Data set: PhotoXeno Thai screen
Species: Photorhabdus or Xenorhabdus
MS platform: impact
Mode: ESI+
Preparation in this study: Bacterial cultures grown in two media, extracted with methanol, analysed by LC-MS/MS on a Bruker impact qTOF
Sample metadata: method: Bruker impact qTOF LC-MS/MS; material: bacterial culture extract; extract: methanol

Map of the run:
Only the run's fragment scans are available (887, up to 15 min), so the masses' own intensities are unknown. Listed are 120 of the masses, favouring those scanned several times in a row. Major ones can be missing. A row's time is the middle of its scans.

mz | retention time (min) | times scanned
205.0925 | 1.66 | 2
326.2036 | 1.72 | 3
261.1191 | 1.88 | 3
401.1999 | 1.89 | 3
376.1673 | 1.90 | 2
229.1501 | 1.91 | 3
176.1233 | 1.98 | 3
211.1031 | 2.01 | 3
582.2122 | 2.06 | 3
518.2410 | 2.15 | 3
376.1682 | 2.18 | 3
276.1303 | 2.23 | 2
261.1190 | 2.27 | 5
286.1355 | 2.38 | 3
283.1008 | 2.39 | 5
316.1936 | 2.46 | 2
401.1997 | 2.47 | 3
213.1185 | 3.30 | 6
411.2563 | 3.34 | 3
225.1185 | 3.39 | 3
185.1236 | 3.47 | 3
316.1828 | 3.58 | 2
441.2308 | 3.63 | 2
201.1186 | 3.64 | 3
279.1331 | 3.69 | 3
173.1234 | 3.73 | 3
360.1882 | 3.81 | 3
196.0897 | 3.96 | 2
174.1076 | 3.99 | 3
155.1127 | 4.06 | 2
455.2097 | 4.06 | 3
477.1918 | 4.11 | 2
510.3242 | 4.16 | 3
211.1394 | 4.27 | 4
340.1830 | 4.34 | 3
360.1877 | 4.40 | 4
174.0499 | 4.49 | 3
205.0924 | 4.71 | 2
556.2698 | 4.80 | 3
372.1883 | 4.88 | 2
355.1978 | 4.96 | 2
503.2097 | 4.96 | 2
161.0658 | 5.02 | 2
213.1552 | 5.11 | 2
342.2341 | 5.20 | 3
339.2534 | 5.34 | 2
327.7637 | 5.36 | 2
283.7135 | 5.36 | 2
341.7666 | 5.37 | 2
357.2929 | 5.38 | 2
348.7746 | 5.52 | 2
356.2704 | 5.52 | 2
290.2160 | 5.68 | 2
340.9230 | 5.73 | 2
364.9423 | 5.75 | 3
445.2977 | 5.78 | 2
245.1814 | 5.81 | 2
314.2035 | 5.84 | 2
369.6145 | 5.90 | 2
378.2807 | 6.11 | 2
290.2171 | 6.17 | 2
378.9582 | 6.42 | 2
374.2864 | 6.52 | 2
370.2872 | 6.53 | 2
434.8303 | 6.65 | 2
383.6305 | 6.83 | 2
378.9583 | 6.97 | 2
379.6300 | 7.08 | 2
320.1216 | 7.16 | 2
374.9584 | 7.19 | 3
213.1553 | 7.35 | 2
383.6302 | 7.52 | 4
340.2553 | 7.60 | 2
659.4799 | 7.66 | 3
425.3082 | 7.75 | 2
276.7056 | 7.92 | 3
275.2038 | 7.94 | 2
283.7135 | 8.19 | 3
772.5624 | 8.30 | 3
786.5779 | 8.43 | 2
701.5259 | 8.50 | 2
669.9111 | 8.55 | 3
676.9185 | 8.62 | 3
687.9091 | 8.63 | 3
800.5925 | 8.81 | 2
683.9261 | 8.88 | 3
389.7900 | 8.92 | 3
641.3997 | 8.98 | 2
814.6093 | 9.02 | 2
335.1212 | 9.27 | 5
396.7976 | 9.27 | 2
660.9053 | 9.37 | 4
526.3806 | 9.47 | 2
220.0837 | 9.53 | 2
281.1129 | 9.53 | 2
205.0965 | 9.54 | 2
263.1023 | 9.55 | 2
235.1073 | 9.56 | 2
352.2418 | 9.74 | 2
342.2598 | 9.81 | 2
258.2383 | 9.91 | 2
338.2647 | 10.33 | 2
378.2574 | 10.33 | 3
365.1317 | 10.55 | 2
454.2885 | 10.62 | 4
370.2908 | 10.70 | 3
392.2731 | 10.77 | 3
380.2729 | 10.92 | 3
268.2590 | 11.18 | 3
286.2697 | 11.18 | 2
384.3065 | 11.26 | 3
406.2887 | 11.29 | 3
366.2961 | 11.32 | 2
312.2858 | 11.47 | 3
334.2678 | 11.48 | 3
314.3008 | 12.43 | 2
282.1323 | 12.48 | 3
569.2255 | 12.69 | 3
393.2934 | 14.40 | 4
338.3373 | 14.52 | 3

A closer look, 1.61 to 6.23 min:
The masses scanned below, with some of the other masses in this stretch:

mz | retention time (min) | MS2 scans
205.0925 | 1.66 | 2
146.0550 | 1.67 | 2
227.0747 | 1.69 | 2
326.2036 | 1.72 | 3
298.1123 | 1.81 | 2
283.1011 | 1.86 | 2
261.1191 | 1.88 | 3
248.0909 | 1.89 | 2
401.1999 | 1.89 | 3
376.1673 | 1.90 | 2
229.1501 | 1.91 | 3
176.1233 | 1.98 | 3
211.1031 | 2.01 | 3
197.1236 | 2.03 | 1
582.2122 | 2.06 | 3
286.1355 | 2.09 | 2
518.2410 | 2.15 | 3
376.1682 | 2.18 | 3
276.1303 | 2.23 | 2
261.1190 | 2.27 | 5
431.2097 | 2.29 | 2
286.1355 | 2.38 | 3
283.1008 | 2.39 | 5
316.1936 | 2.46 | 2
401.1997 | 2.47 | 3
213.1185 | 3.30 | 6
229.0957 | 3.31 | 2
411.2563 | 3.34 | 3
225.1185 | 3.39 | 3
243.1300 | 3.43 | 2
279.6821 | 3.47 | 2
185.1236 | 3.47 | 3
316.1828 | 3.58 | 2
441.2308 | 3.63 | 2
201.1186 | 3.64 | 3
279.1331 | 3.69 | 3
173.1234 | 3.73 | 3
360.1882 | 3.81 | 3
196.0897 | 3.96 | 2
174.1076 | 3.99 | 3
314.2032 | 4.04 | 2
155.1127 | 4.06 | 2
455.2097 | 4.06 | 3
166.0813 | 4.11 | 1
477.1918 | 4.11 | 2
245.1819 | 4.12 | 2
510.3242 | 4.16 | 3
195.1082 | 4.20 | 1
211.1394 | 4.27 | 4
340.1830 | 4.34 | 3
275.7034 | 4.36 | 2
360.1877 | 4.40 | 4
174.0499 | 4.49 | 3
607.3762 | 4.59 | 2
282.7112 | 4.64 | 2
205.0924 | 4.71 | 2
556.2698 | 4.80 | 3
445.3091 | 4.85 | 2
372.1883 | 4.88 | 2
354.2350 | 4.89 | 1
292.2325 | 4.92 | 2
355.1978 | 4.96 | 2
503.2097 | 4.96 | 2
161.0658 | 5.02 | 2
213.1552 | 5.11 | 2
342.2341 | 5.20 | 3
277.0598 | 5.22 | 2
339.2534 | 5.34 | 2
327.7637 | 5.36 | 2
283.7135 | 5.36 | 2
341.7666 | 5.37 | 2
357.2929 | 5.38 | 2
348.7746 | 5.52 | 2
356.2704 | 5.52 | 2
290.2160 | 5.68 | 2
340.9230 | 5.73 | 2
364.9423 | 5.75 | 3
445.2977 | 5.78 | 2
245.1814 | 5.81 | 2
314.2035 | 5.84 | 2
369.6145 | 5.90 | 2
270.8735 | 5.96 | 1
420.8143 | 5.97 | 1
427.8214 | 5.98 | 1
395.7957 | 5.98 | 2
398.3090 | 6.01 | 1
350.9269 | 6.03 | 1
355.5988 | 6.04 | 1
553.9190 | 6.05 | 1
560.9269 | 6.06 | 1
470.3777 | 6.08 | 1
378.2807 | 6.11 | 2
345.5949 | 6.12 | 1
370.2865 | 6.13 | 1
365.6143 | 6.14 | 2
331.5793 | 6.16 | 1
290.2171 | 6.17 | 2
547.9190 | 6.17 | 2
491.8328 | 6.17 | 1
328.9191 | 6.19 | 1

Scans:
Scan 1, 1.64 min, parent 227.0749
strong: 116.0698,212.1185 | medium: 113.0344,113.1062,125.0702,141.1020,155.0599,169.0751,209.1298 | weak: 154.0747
[M+Na]+ of C11H12N2O2; best candidate, uncertain: Tryptophan, NC(Cc1c[nH]c2ccccc12)C(=O)O. This ion alone may not settle the call.
Fragment ions: 169.0751: C11H9N2+; 155.0599: C10H7N2+; 125.0702: C6H9N2O+; 116.0698: C5H10NO2+

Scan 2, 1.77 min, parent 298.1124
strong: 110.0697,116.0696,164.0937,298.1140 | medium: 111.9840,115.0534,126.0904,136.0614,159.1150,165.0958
Tentative composition C11H16N5O5+. This scan alone may not settle the call.
Fragment ions: 298.1140: C11H16N5O5+ (precursor); 136.0614: C5H6N5+; 126.0904: C7H12NO+; 116.0696: C5H10NO2+; 110.0697: C5H8N3+

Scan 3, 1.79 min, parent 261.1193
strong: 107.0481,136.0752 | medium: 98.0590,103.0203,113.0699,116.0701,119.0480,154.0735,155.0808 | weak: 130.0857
Likely cyclo(tyrosyl-prolyl), O=C1NC(Cc2ccc(O)cc2)C(=O)N2CCCC12 or a close isomer (C14H16N2O3, [M+H]+). Class: Carboxylic acids and derivatives.
Fragment ions: 155.0808: C7H11N2O2+; 136.0752: C8H10NO+; 130.0857: C6H12NO2+; 119.0480: C8H7O+; 116.0701: C5H10NO2+; 113.0699: C5H9N2O+; 107.0481: C7H7O+; 98.0590: C5H8NO+

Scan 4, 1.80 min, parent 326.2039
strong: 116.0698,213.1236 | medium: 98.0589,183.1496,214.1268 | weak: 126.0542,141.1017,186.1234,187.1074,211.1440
[M+H]+ of C16H27N3O4; a weak lead is Ile-Pro-Pro, CCC(C)C(N)C(=O)N1CCCC1C(=O)N1CCCC1C(=O)O or something close to it. Class: Polypeptides.
Fragment ions: 211.1440: C11H19N2O2+; 187.1074: C8H15N2O3+; 186.1234: C8H16N3O2+; 183.1496: C10H19N2O+; 141.1017: C7H13N2O+; 126.0542: C6H8NO2+; 116.0698: C5H10NO2+; 98.0589: C5H8NO+
Chance of each structure for C16H27N3O4 [M+H]+: Ile-Pro-Pro, CCC(C)C(N)C(=O)N1CCCC1C(=O)N1CCCC1C(=O)O (0.38); Leu-Pro-Pro, CC(C)CC(N)C(=O)N1CCCC1C(=O)N1CCCC1C(=O)O (0.30); none of these (0.32)

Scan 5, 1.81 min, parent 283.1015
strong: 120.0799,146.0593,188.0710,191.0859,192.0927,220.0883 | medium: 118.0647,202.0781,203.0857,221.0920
Appears at about the same time as scan 3, and the two masses fit one molecule, C14H16N2O3, as [M+H]+ there and [M+Na]+ here. The ion is then C14H16N2NaO3+.

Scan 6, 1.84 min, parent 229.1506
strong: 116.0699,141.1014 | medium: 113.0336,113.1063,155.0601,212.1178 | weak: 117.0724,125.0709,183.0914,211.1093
Unknown.

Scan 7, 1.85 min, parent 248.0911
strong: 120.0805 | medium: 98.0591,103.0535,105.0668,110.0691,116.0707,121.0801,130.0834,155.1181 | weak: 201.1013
Tentative composition C13H14NO4+. This scan alone may not settle the call.
Fragment ions: 120.0805: C8H10N+; 116.0707: C5H10NO2+; 103.0535: C8H7+; 98.0591: C5H8NO+

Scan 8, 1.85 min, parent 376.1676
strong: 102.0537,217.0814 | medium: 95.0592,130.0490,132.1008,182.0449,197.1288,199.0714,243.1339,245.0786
Ion C15H26N3O8+, likely [M+H]+ of C15H25N3O8; structure open.
Fragment ions: 245.0786: C14H13O4+; 243.1339: C11H19N2O4+; 217.0814: C8H13N2O5+; 199.0714: C8H11N2O4+; 197.1288: C10H17N2O2+; 182.0449: C8H8NO4+; 132.1008: C6H14NO2+; 130.0490: C5H8NO3+; 102.0537: C4H8NO2+; 95.0592: C5H7N2+
Chance of each structure for C15H25N3O8 [M+H]+: Asp-Glu-Ile, CCC(C)C(NC(=O)C(CCC(=O)O)NC(=O)C(N)CC(=O)O)C(=O)O (0.07); Asp-Glu-Leu, CC(C)CC(NC(=O)C(CCC(=O)O)NC(=O)C(N)CC(=O)O)C(=O)O (0.06); none of these (0.87)

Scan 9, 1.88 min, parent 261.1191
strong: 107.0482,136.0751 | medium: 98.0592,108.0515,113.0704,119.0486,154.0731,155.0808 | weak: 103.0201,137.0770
Likely cyclo(tyrosyl-prolyl), O=C1NC(Cc2ccc(O)cc2)C(=O)N2CCCC12 or a close isomer (C14H16N2O3, [M+H]+). Class: Carboxylic acids and derivatives.
Fragment ions: 155.0808: C7H11N2O2+; 136.0751: C8H10NO+; 119.0486: C8H7O+; 113.0704: C5H9N2O+; 107.0482: C7H7O+; 98.0592: C5H8NO+

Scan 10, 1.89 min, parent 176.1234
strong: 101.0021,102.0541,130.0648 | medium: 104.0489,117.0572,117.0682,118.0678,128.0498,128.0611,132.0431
No annotation.

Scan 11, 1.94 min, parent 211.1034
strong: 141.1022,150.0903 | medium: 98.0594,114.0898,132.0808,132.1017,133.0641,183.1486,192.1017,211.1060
No annotation.

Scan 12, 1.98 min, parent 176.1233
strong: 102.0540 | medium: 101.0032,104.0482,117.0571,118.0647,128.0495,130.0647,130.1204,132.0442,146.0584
No annotation.

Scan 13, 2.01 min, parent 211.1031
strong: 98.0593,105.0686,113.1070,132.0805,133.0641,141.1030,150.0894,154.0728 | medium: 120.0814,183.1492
Fragments with one fitting formula: 113.1070 C6H13N2+.

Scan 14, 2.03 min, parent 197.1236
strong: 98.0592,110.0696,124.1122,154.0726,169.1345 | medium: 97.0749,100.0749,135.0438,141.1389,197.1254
Fragments with one fitting formula: 124.1122 C8H14N+.

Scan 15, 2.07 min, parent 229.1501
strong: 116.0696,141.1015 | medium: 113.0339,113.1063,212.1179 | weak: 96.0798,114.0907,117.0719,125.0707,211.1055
No confident match or formula.

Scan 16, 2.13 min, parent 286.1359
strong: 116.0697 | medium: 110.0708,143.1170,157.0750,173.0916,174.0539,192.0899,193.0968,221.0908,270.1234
Fragments with one fitting formula: 116.0697 C5H10NO2+.

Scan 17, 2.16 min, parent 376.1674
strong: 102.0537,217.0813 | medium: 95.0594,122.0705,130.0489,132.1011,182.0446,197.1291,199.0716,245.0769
Ion C15H26N3O8+, likely [M+H]+ of C15H25N3O8; structure open. Class: Polypeptides.
Fragment ions: 217.0813: C8H13N2O5+; 199.0716: C8H11N2O4+; 182.0446: C8H8NO4+; 132.1011: C6H14NO2+; 130.0489: C5H8NO3+; 122.0705: C6H8N3+; 102.0537: C4H8NO2+; 95.0594: C5H7N2+
Chance of each structure for C15H25N3O8 [M+H]+: Asp-Glu-Ile, CCC(C)C(NC(=O)C(CCC(=O)O)NC(=O)C(N)CC(=O)O)C(=O)O (0.07); Asp-Glu-Leu, CC(C)CC(NC(=O)C(CCC(=O)O)NC(=O)C(N)CC(=O)O)C(=O)O (0.06); none of these (0.87)

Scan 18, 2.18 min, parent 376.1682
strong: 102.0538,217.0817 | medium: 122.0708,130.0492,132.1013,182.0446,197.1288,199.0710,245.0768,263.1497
Ion C15H26N3O8+, likely [M+H]+ of C15H25N3O8; structure open.
Fragment ions: 263.1497: C12H23O6+; 217.0817: C8H13N2O5+; 199.0710: C8H11N2O4+; 197.1288: C10H17N2O2+; 182.0446: C8H8NO4+; 132.1013: C6H14NO2+; 130.0492: C5H8NO3+; 122.0708: C6H8N3+; 102.0538: C4H8NO2+
Chance of each structure for C15H25N3O8 [M+H]+: Asp-Glu-Ile, CCC(C)C(NC(=O)C(CCC(=O)O)NC(=O)C(N)CC(=O)O)C(=O)O (0.07); Asp-Glu-Leu, CC(C)CC(NC(=O)C(CCC(=O)O)NC(=O)C(N)CC(=O)O)C(=O)O (0.06); none of these (0.87)

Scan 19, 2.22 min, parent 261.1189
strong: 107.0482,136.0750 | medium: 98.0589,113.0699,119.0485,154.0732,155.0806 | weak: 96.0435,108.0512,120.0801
Likely cyclo(tyrosyl-prolyl), O=C1NC(Cc2ccc(O)cc2)C(=O)N2CCCC12 or a close isomer (C14H16N2O3, [M+H]+). Class: Carboxylic acids and derivatives.
Fragment ions: 155.0806: C7H11N2O2+; 136.0750: C8H10NO+; 120.0801: C8H10N+; 119.0485: C8H7O+; 113.0699: C5H9N2O+; 107.0482: C7H7O+; 98.0589: C5H8NO+; 96.0435: C5H6NO+

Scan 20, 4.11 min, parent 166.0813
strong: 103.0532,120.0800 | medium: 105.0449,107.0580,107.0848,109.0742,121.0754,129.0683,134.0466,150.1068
No annotation.

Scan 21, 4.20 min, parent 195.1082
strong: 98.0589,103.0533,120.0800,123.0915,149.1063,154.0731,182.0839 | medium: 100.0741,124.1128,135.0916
The ion at 98.0589 would be the monomer if this is a proton-bound dimer. Fragments with one fitting formula: 124.1128 C8H14N+.

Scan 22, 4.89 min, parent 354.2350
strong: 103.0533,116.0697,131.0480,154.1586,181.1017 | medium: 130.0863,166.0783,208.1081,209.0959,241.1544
Fragments with one fitting formula: 154.1586 C10H20N+, 116.0697 C5H10NO2+.

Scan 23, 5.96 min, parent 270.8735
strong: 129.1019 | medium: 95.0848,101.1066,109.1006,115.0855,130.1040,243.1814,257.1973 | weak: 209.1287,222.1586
No annotation.

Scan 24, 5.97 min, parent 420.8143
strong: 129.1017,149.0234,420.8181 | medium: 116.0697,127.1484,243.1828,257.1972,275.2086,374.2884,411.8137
Fragments with one fitting formula: 127.1484 C9H19+, 116.0697 C5H10NO2+.

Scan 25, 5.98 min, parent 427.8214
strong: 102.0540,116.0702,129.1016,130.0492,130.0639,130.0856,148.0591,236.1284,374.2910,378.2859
Fragments with one fitting formula: 116.0702 C5H10NO2+, 102.0540 C4H8NO2+.

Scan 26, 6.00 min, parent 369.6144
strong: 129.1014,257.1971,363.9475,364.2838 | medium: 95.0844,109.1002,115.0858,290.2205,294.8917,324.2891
Fragments with one fitting formula: 115.0858 C5H11N2O+.

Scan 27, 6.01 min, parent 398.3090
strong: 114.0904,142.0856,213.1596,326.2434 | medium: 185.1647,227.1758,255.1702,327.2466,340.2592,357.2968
Unassigned.

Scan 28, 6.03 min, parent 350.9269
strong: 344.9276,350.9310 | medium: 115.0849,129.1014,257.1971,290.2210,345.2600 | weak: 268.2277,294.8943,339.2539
Fragments with one fitting formula: 115.0849 C5H11N2O+.

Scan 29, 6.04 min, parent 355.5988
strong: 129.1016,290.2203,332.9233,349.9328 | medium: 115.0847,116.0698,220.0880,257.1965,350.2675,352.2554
Fragments with one fitting formula: 116.0698 C5H10NO2+, 115.0847 C5H11N2O+.

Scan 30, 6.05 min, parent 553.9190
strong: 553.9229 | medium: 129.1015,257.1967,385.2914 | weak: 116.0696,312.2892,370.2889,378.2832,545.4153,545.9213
Fragments with one fitting formula: 116.0696 C5H10NO2+.

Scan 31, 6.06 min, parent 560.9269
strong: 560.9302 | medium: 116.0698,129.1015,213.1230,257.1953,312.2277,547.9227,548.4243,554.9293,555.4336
Fragments with one fitting formula: 116.0698 C5H10NO2+.

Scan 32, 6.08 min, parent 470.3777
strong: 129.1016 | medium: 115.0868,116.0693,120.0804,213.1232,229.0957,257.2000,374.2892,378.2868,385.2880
Fragments with one fitting formula: 116.0693 C5H10NO2+, 115.0868 C5H11N2O+.

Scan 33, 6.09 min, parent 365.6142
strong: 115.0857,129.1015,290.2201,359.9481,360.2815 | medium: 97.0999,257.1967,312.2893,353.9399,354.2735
Fragments with one fitting formula: 115.0857 C5H11N2O+, 97.0999 C7H13+.

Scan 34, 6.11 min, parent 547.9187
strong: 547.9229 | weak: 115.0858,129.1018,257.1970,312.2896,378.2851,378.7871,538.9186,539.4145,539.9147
Fragments with one fitting formula: 115.0858 C5H11N2O+.

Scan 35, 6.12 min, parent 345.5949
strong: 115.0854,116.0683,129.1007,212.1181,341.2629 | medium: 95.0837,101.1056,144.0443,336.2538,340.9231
Fragments with one fitting formula: 116.0683 C5H10NO2+, 115.0854 C5H11N2O+, 101.1056 C5H13N2+.

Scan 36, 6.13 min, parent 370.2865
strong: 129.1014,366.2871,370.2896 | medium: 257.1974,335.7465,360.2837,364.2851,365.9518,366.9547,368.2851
Not annotated.

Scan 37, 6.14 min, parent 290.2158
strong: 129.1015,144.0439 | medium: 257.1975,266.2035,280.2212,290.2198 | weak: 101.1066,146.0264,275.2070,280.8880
Fragments with one fitting formula: 101.1066 C5H13N2+.

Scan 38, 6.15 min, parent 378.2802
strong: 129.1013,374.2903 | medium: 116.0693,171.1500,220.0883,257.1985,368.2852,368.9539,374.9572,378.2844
Fragments with one fitting formula: 171.1500 C9H19N2O+, 116.0693 C5H10NO2+.

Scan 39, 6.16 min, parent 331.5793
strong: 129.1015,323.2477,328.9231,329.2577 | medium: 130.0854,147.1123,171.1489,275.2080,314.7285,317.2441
No annotation.

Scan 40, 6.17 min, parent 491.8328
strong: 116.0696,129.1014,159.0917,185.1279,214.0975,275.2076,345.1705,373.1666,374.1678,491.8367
Fragments with one fitting formula: 116.0696 C5H10NO2+.

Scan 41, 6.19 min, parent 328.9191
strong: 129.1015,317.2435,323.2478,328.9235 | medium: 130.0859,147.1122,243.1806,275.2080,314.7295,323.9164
Unassigned.

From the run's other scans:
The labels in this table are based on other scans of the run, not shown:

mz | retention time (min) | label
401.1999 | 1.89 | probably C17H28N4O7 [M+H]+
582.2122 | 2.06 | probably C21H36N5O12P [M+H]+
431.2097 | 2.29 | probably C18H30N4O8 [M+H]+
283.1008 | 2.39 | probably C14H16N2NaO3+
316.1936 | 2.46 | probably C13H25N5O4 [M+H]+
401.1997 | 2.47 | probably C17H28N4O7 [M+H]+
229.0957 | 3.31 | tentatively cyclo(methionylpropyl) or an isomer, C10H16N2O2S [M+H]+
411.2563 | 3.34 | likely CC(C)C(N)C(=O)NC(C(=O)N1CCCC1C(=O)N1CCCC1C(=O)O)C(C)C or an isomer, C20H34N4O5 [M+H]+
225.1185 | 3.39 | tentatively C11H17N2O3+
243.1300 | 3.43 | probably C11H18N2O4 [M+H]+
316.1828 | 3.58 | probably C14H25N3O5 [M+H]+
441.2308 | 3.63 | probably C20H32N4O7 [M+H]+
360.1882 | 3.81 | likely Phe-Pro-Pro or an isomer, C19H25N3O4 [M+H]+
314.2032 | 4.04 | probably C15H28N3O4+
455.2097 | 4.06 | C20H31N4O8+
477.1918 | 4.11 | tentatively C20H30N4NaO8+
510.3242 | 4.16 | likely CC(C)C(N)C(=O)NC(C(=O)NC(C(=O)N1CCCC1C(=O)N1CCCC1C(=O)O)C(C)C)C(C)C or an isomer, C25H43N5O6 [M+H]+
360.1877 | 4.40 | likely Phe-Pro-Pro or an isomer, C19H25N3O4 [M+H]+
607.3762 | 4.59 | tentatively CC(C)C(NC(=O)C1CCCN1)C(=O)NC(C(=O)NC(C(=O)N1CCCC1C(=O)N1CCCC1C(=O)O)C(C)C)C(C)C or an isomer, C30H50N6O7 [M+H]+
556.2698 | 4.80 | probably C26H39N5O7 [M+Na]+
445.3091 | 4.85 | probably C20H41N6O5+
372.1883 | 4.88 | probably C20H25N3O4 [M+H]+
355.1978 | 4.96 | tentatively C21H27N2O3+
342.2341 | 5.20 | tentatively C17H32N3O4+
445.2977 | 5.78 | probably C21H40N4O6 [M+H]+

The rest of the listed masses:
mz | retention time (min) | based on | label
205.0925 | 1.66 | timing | probably [M+H]+ of the molecule that gives 227.0747 (tentatively Tryptophan)
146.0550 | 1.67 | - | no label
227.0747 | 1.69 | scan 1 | tentatively Tryptophan, C11H12N2O2 [M+Na]+
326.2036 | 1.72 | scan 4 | tentatively Ile-Pro-Pro or an isomer, C16H27N3O4 [M+H]+
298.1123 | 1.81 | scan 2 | tentatively C11H16N5O5+
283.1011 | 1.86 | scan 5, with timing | probably [M+Na]+ of the molecule that gives 261.1191 (likely cyclo(tyrosyl-prolyl) or an isomer)
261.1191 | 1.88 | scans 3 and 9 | likely cyclo(tyrosyl-prolyl) or an isomer, C14H16N2O3 [M+H]+
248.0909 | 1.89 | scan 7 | tentatively C13H14NO4+
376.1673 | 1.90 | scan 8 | probably C15H25N3O8 [M+H]+
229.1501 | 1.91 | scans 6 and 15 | no label
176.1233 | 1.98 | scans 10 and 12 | no label
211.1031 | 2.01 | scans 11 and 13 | no label
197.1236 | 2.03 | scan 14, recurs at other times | no label (perhaps background, or a peak's tail)
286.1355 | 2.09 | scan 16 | no label
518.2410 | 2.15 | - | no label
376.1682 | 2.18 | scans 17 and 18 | probably C15H25N3O8 [M+H]+
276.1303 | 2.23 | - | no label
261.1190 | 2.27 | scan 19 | likely cyclo(tyrosyl-prolyl) or an isomer, C14H16N2O3 [M+H]+
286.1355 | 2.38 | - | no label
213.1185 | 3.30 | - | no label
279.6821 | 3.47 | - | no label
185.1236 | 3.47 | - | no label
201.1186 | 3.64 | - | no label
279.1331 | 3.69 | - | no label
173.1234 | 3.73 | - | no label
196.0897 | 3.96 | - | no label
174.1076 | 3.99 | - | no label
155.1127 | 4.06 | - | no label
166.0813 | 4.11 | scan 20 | no label
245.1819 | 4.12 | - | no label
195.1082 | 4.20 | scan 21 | no label
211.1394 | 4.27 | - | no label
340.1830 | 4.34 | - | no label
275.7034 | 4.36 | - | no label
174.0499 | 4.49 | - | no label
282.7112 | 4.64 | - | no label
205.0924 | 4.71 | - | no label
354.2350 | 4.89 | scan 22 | no label
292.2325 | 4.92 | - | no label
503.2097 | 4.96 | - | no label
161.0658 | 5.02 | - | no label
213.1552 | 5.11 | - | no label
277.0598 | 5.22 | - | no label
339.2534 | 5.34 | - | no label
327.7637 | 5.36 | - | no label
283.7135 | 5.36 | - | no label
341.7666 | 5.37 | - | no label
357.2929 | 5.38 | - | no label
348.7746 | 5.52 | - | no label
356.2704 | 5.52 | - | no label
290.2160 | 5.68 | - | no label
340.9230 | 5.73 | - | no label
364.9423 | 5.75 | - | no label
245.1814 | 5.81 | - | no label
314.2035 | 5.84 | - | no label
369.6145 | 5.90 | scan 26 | no label
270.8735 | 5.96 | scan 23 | no label
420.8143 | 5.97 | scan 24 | no label
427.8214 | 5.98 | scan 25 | no label
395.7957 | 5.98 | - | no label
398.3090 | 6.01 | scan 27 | no label
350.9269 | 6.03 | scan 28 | no label
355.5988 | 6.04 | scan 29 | no label
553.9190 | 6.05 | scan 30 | no label
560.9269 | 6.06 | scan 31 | no label
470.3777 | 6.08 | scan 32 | no label
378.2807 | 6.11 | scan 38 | no label
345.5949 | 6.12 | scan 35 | no label
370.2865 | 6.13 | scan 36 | no label
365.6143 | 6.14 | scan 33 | no label
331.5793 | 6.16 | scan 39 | no label
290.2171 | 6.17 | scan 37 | no label
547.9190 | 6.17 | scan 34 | no label
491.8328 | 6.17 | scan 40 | no label
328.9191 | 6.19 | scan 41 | no label

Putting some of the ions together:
- At 1.69 min, 2 masses probably come from one molecule, tentatively Tryptophan (C11H12N2O2): 227.0747 [M+Na]+ and 205.0925 [M+H]+.
- At 1.88 min, 2 masses probably come from one molecule, likely cyclo(tyrosyl-prolyl) or an isomer (C14H16N2O3): 261.1191 [M+H]+ and 283.1011 [M+Na]+.